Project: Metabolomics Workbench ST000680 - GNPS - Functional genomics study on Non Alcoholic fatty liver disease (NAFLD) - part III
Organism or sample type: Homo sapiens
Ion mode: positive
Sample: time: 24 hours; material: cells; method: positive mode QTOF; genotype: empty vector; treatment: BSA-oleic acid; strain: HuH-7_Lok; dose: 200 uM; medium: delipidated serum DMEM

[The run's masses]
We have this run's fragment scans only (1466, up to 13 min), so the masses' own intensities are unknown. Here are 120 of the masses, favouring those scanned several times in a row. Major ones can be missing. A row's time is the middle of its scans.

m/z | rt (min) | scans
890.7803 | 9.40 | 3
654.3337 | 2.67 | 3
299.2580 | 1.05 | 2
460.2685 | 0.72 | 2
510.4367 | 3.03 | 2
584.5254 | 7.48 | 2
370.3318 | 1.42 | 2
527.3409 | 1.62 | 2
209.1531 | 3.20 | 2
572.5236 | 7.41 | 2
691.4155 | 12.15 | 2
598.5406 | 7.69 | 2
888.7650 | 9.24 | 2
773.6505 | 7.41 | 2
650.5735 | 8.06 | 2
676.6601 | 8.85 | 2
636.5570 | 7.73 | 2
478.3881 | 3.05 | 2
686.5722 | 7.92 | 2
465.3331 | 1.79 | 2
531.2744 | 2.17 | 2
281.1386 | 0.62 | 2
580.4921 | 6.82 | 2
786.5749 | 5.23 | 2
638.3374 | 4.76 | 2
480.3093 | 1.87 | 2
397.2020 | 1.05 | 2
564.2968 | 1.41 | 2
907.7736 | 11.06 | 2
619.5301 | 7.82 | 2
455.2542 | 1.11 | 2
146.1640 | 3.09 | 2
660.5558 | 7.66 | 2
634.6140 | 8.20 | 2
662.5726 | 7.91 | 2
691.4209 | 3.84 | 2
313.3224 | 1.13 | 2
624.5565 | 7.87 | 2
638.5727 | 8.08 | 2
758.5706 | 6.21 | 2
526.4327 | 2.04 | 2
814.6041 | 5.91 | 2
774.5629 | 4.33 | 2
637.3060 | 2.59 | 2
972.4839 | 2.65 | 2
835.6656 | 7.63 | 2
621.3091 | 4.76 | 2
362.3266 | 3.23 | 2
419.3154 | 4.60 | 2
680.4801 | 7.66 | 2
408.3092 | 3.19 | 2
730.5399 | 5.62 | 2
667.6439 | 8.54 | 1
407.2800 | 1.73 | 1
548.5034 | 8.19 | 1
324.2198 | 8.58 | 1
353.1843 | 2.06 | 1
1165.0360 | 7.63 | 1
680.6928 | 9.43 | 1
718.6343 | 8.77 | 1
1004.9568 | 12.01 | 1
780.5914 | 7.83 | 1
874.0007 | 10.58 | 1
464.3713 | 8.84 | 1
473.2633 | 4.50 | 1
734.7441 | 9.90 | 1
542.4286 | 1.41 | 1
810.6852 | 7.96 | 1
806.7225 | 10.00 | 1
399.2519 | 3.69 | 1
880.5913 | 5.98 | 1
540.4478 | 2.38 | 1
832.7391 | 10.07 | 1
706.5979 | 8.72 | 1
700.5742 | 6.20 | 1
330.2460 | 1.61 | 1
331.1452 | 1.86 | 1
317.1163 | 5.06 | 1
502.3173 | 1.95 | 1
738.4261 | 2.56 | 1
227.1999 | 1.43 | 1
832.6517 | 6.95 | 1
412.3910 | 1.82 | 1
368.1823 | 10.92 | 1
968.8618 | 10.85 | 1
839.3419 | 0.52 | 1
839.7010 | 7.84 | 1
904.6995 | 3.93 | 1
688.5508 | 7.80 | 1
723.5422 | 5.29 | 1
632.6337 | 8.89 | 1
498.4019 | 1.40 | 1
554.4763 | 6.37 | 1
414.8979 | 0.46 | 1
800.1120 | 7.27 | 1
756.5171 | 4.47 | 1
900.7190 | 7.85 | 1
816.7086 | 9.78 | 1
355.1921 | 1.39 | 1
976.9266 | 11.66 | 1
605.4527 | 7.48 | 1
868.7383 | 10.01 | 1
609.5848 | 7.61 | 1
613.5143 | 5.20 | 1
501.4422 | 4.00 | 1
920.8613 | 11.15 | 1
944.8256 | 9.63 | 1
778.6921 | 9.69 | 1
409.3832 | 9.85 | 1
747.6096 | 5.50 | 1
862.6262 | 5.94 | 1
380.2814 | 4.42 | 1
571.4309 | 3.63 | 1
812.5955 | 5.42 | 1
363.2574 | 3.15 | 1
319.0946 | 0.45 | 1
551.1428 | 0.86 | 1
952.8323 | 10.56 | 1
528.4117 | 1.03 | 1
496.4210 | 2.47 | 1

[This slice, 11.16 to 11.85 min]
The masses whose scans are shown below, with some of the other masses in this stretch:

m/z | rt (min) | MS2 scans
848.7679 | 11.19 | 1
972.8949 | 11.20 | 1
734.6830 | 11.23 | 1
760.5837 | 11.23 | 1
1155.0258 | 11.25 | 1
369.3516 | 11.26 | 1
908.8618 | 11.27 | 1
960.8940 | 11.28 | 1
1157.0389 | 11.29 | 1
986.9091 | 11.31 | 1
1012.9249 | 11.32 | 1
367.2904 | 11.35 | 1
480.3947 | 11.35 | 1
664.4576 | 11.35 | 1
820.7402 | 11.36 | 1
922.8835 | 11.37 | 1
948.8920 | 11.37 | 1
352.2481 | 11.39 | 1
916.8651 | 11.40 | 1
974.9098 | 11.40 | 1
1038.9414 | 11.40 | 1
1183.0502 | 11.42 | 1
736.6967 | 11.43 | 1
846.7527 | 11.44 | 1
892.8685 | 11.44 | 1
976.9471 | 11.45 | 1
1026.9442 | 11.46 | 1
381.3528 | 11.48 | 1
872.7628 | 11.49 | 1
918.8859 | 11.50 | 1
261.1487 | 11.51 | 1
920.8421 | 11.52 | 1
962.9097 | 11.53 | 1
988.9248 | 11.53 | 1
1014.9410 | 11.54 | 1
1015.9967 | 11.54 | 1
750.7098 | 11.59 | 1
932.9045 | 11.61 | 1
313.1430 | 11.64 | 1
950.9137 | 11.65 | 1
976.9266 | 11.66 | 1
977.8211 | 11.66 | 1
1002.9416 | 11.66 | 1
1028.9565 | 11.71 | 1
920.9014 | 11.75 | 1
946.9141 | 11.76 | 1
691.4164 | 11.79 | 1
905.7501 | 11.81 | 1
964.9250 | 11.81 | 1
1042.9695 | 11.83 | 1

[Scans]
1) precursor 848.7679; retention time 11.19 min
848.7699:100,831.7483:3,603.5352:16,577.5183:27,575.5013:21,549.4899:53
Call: Lipid: TG 50:2 (C53H98O6, [M+NH4]+). Sum composition; the individual chains are not resolved.
Fragment ions: m/z 848.7699 precursor; m/z 831.7483 C53H99O6+ (NH3 lost); m/z 603.5352 C39H71O4+; m/z 577.5183 C37H69O4+; m/z 575.5013 C37H67O4+; m/z 549.4899 C35H65O4+

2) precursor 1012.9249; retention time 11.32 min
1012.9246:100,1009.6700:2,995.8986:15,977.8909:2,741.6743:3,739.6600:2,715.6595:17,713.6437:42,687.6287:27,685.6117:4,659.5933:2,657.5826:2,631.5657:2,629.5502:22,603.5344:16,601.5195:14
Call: Lipid: TG 62:4 (C65H118O6, [M+NH4]+). Sum composition; the individual chains are not resolved.
Fragment ions: m/z 1012.9246 precursor; m/z 995.8986 C65H119O6+ (NH3 lost); m/z 977.8909 C65H117O5+ (H2O + NH3 lost); m/z 741.6743 C49H89O4+; m/z 739.6600 C49H87O4+; m/z 715.6595 C47H87O4+; m/z 713.6437 C47H85O4+; m/z 687.6287 C45H83O4+; m/z 685.6117 C45H81O4+; m/z 657.5826 C43H77O4+; m/z 631.5657 C41H75O4+; m/z 629.5502 C41H73O4+; m/z 603.5344 C39H71O4+; m/z 601.5195 C39H69O4+

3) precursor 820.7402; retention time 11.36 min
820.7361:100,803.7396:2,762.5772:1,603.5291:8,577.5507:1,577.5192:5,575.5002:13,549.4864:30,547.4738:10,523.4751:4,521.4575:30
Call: [M+NH4]+ of TG 48:2, C51H94O6 (rule-based lipid annotation).
Fragment ions: m/z 820.7361 precursor; m/z 577.5192 C37H69O4+; m/z 575.5002 C37H67O4+; m/z 549.4864 C35H65O4+; m/z 547.4738 C35H63O4+; m/z 523.4751 C33H63O4+; m/z 521.4575 C33H61O4+

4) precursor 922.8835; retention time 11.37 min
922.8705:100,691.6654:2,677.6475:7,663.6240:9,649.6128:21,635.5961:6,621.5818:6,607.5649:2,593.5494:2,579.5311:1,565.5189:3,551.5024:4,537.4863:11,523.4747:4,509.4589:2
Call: Lipid: TG 55:0 (C58H112O6, [M+NH4]+). Sum composition; the individual chains are not resolved.
Fragment ions: m/z 922.8705 precursor; m/z 677.6475 C44H85O4+; m/z 649.6128 C42H81O4+; m/z 635.5961 C41H79O4+; m/z 621.5818 C40H77O4+; m/z 607.5649 C39H75O4+; m/z 593.5494 C38H73O4+; m/z 565.5189 C36H69O4+; m/z 551.5024 C35H67O4+; m/z 537.4863 C34H65O4+; m/z 523.4747 C33H63O4+; m/z 509.4589 C32H61O4+

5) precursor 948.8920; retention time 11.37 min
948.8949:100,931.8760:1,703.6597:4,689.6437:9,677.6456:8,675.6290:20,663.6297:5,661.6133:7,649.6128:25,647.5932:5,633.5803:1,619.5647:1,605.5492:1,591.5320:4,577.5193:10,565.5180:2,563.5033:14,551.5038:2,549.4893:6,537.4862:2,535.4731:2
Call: Lipid: TG 57:1 (C60H114O6, [M+NH4]+). Only the total of carbons and double bonds is known.
Fragment ions: m/z 948.8949 precursor; m/z 703.6597 C46H87O4+; m/z 689.6437 C45H85O4+; m/z 677.6456 C44H85O4+; m/z 675.6290 C44H83O4+; m/z 663.6297 C43H83O4+; m/z 661.6133 C43H81O4+; m/z 649.6128 C42H81O4+; m/z 633.5803 C41H77O4+; m/z 619.5647 C40H75O4+; m/z 605.5492 C39H73O4+; m/z 591.5320 C38H71O4+; m/z 577.5193 C37H69O4+; m/z 565.5180 C36H69O4+; m/z 563.5033 C36H67O4+; m/z 551.5038 C35H67O4+; m/z 549.4893 C35H65O4+; m/z 537.4862 C34H65O4+; m/z 535.4731 C34H63O4+

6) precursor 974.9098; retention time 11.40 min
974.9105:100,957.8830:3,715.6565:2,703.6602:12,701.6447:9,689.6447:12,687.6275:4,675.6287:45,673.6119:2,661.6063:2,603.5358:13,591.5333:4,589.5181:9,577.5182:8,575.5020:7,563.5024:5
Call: [M+NH4]+ of TG 59:2, C62H116O6 (rule-based lipid annotation).
Fragment ions: m/z 974.9105 precursor; m/z 957.8830 C62H117O6+ (NH3 lost); m/z 715.6565 C47H87O4+; m/z 703.6602 C46H87O4+; m/z 701.6447 C46H85O4+; m/z 689.6447 C45H85O4+; m/z 687.6275 C45H83O4+; m/z 675.6287 C44H83O4+; m/z 673.6119 C44H81O4+; m/z 603.5358 C39H71O4+; m/z 591.5333 C38H71O4+; m/z 589.5181 C38H69O4+; m/z 577.5182 C37H69O4+; m/z 575.5020 C37H67O4+; m/z 563.5024 C36H67O4+

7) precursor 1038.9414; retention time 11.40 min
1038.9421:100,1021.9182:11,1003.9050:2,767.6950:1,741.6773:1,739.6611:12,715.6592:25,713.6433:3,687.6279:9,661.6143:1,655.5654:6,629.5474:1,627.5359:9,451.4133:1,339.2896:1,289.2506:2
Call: Best ion formula, uncertain: C67H124NO6+.
Fragment ions: m/z 1038.9421 precursor; m/z 1021.9182 C67H121O6+ (NH3 lost); m/z 1003.9050 C67H119O5+ (H2O + NH3 lost); m/z 767.6950 C51H91O4+; m/z 741.6773 C49H89O4+; m/z 739.6611 C49H87O4+; m/z 715.6592 C47H87O4+; m/z 713.6433 C47H85O4+; m/z 687.6279 C45H83O4+; m/z 661.6143 C43H81O4+; m/z 655.5654 C43H75O4+; m/z 629.5474 C41H73O4+; m/z 627.5359 C41H71O4+; m/z 451.4133 C29H55O3+; m/z 339.2896 C21H39O3+

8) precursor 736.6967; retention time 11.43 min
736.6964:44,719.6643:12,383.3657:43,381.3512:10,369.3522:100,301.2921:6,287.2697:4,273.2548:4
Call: Lipid: CE 23:2 (C50H86O2, [M+NH4]+). The chain is known only by its carbons and double bonds.
Fragment ions: m/z 736.6964 precursor; m/z 383.3657 C28H47+; m/z 381.3512 C28H45+; m/z 369.3522 C27H45+

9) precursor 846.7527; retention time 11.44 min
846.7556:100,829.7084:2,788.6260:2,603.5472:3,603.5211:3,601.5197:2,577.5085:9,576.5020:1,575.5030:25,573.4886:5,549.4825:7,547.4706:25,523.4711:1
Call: Ion formula C53H100NO6+; adduct and structure open. Confidence 0.99. Likely class: Glycerolipids.
Fragment ions: m/z 846.7556 precursor; m/z 603.5211 C38H69NO4+•; m/z 601.5197 C39H69O4+; m/z 577.5085 C36H67NO4+•; m/z 576.5020 C36H66NO4+; m/z 575.5030 C37H67O4+; m/z 573.4886 C37H65O4+; m/z 547.4706 C35H63O4+; m/z 523.4711 C33H63O4+

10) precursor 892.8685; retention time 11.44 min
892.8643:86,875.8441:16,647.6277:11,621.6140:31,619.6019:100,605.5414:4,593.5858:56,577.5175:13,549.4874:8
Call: Best ion formula, uncertain: C57H114NO5+.
Fragment ions: m/z 892.8643 precursor; m/z 875.8441 C57H111O5+ (NH3 lost); m/z 619.6019 C41H79O3+; m/z 593.5858 C39H77O3+

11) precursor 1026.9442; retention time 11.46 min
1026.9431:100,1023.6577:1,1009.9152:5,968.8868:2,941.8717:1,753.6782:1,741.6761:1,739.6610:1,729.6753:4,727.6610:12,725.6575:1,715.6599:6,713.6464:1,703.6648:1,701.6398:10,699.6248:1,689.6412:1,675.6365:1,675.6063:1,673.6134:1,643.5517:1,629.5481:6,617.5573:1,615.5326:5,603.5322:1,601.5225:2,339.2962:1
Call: Ion C66H124NO6+, likely [M+NH4]+ of C66H120O6; structure open. Confidence 0.95. Likely class: Glycerolipids.
Fragment ions: m/z 1026.9431 precursor; m/z 1009.9152 C66H121O6+ (NH3 lost); m/z 941.8717 C65H113O3+; m/z 753.6782 C50H89O4+; m/z 741.6761 C49H89O4+; m/z 739.6610 C49H87O4+; m/z 729.6753 C48H89O4+; m/z 727.6610 C48H87O4+; m/z 715.6599 C47H87O4+; m/z 713.6464 C47H85O4+; m/z 699.6248 C46H83O4+; m/z 689.6412 C45H85O4+; m/z 673.6134 C44H81O4+; m/z 629.5481 C41H73O4+; m/z 615.5326 C40H71O4+; m/z 603.5322 C39H71O4+; m/z 601.5225 C39H69O4+

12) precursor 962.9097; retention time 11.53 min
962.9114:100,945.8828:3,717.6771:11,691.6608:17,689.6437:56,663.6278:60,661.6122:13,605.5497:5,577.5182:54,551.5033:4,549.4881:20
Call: Level 3: TG 58:1 | C61H116O6 | [M+NH4]+.
Fragment ions: m/z 962.9114 precursor; m/z 945.8828 C61H117O6+ (NH3 lost); m/z 717.6771 C47H89O4+; m/z 691.6608 C45H87O4+; m/z 689.6437 C45H85O4+; m/z 663.6278 C43H83O4+; m/z 661.6122 C43H81O4+; m/z 605.5497 C39H73O4+; m/z 577.5182 C37H69O4+; m/z 551.5033 C35H67O4+; m/z 549.4881 C35H65O4+

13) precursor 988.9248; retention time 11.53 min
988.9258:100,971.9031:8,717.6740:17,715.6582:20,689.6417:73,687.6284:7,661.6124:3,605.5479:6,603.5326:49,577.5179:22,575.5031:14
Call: Lipid: TG 60:2 (C63H118O6, [M+NH4]+). Only the total of carbons and double bonds is known.
Fragment ions: m/z 988.9258 precursor; m/z 971.9031 C63H119O6+ (NH3 lost); m/z 717.6740 C47H89O4+; m/z 715.6582 C47H87O4+; m/z 689.6417 C45H85O4+; m/z 687.6284 C45H83O4+; m/z 661.6124 C43H81O4+; m/z 605.5479 C39H73O4+; m/z 603.5326 C39H71O4+; m/z 577.5179 C37H69O4+; m/z 575.5031 C37H67O4+

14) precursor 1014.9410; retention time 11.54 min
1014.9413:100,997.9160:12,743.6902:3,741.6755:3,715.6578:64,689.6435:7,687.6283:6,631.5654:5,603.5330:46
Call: triacylglycerol; TG 62:3; C65H120O6; [M+NH4]+. Only the total of carbons and double bonds is known.
Fragment ions: m/z 1014.9413 precursor; m/z 997.9160 C65H121O6+ (NH3 lost); m/z 743.6902 C49H91O4+; m/z 741.6755 C49H89O4+; m/z 715.6578 C47H87O4+; m/z 689.6435 C45H85O4+; m/z 687.6283 C45H83O4+; m/z 631.5654 C41H75O4+; m/z 603.5330 C39H71O4+

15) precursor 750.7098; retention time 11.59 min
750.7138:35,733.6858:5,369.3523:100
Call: Lipid: CE 24:2 (C51H88O2, [M+NH4]+). Double-bond position and branching are not determined.
Fragment ions: m/z 750.7138 precursor; m/z 733.6858 C51H89O2+ (NH3 lost); m/z 369.3523 C27H45+

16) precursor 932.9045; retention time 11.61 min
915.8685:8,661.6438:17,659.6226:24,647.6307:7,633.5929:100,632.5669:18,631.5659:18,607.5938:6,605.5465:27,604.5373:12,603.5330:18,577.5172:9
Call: Best ion formula, uncertain: C60H118NO5+.

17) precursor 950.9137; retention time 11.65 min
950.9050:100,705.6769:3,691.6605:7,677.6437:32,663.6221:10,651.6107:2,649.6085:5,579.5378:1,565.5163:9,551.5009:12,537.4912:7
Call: triacylglycerol; TG 57:0; C60H116O6; [M+NH4]+.
Fragment ions: m/z 950.9050 precursor; m/z 705.6769 C46H89O4+; m/z 691.6605 C45H87O4+; m/z 677.6437 C44H85O4+; m/z 579.5378 C37H71O4+; m/z 565.5163 C36H69O4+; m/z 551.5009 C35H67O4+

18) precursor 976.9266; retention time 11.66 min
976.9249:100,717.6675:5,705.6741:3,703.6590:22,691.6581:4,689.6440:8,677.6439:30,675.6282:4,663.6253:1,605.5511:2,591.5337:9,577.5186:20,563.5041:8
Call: triacylglycerol; TG 59:1; C62H118O6; [M+NH4]+.
Fragment ions: m/z 976.9249 precursor; m/z 705.6741 C46H89O4+; m/z 703.6590 C46H87O4+; m/z 691.6581 C45H87O4+; m/z 689.6440 C45H85O4+; m/z 677.6439 C44H85O4+; m/z 675.6282 C44H83O4+; m/z 663.6253 C43H83O4+; m/z 605.5511 C39H73O4+; m/z 591.5337 C38H71O4+; m/z 577.5186 C37H69O4+; m/z 563.5041 C36H67O4+

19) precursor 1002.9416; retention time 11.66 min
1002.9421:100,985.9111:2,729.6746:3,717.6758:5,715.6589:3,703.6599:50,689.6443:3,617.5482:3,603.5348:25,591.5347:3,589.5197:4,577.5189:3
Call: triacylglycerol; TG 61:2; C64H120O6; [M+NH4]+. Sum composition; the individual chains are not resolved.
Fragment ions: m/z 1002.9421 precursor; m/z 985.9111 C64H121O6+ (NH3 lost); m/z 729.6746 C48H89O4+; m/z 717.6758 C47H89O4+; m/z 715.6589 C47H87O4+; m/z 703.6599 C46H87O4+; m/z 689.6443 C45H85O4+; m/z 617.5482 C40H73O4+; m/z 603.5348 C39H71O4+; m/z 591.5347 C38H71O4+; m/z 589.5197 C38H69O4+; m/z 577.5189 C37H69O4+

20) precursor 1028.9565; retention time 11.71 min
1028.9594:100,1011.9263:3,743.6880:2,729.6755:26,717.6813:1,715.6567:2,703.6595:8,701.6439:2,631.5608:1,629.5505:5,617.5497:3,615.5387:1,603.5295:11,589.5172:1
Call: Ion C66H126NO6+, likely [M+NH4]+ of C66H122O6; structure open. Confidence 0.90.
Fragment ions: m/z 1028.9594 precursor; m/z 1011.9263 C66H123O6+ (NH3 lost); m/z 743.6880 C49H91O4+; m/z 729.6755 C48H89O4+; m/z 715.6567 C47H87O4+; m/z 703.6595 C46H87O4+; m/z 701.6439 C46H85O4+; m/z 629.5505 C41H73O4+; m/z 617.5497 C40H73O4+; m/z 589.5172 C38H69O4+

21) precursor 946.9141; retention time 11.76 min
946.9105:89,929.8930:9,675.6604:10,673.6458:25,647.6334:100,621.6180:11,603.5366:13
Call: Best ion formula, uncertain: C61H120NO5+.
Fragment ions: m/z 946.9105 precursor; m/z 929.8930 C61H117O5+ (NH3 lost); m/z 673.6458 C45H85O3+; m/z 647.6334 C43H83O3+; m/z 621.6180 C41H81O3+

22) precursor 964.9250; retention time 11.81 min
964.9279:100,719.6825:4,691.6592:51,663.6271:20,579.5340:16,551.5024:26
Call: Lipid: TG 58:0 (C61H118O6, [M+NH4]+). Only the total of carbons and double bonds is known.
Fragment ions: m/z 964.9279 precursor; m/z 691.6592 C45H87O4+; m/z 663.6271 C43H83O4+; m/z 579.5340 C37H71O4+; m/z 551.5024 C35H67O4+

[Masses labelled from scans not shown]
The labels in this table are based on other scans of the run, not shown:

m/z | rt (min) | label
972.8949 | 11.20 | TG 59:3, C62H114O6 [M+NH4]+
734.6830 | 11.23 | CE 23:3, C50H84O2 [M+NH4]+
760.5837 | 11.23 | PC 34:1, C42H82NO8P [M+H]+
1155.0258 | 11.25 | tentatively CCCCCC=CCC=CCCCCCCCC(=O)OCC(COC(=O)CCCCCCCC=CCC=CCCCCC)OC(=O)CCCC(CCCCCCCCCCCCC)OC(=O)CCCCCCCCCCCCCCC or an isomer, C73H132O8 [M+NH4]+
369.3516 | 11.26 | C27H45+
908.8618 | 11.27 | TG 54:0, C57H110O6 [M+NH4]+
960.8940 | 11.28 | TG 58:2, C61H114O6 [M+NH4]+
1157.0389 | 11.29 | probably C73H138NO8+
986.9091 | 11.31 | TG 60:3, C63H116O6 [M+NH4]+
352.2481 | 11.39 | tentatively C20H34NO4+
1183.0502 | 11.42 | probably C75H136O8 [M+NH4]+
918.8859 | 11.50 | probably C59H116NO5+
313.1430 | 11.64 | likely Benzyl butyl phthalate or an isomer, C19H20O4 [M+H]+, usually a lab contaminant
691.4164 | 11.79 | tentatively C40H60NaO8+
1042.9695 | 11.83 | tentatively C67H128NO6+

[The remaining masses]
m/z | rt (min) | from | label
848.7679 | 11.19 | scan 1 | TG 50:2, C53H98O6 [M+NH4]+
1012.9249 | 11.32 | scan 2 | TG 62:4, C65H118O6 [M+NH4]+
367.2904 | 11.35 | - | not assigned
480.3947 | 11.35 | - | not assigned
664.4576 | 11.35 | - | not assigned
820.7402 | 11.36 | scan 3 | TG 48:2, C51H94O6 [M+NH4]+
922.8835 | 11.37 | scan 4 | TG 55:0, C58H112O6 [M+NH4]+
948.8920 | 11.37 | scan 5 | TG 57:1, C60H114O6 [M+NH4]+
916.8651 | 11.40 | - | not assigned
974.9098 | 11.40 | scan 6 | TG 59:2, C62H116O6 [M+NH4]+
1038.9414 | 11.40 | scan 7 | tentatively C67H124NO6+
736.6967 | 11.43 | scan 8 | CE 23:2, C50H86O2 [M+NH4]+
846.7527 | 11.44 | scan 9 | C53H100NO6+
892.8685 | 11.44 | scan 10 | tentatively C57H114NO5+
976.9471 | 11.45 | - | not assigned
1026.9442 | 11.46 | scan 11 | probably C66H120O6 [M+NH4]+
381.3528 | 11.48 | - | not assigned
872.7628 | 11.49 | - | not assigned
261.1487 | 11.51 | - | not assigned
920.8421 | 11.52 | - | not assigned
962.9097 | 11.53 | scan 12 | TG 58:1, C61H116O6 [M+NH4]+
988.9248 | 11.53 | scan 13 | TG 60:2, C63H118O6 [M+NH4]+
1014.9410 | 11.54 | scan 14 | TG 62:3, C65H120O6 [M+NH4]+
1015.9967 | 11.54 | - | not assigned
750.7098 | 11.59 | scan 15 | CE 24:2, C51H88O2 [M+NH4]+
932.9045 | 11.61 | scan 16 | tentatively C60H118NO5+
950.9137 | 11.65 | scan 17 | TG 57:0, C60H116O6 [M+NH4]+
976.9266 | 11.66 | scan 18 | TG 59:1, C62H118O6 [M+NH4]+
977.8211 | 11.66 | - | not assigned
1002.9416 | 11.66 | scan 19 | TG 61:2, C64H120O6 [M+NH4]+
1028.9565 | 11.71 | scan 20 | probably C66H122O6 [M+NH4]+
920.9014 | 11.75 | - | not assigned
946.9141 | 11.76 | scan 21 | tentatively C61H120NO5+
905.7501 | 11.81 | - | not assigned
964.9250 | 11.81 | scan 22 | TG 58:0, C61H118O6 [M+NH4]+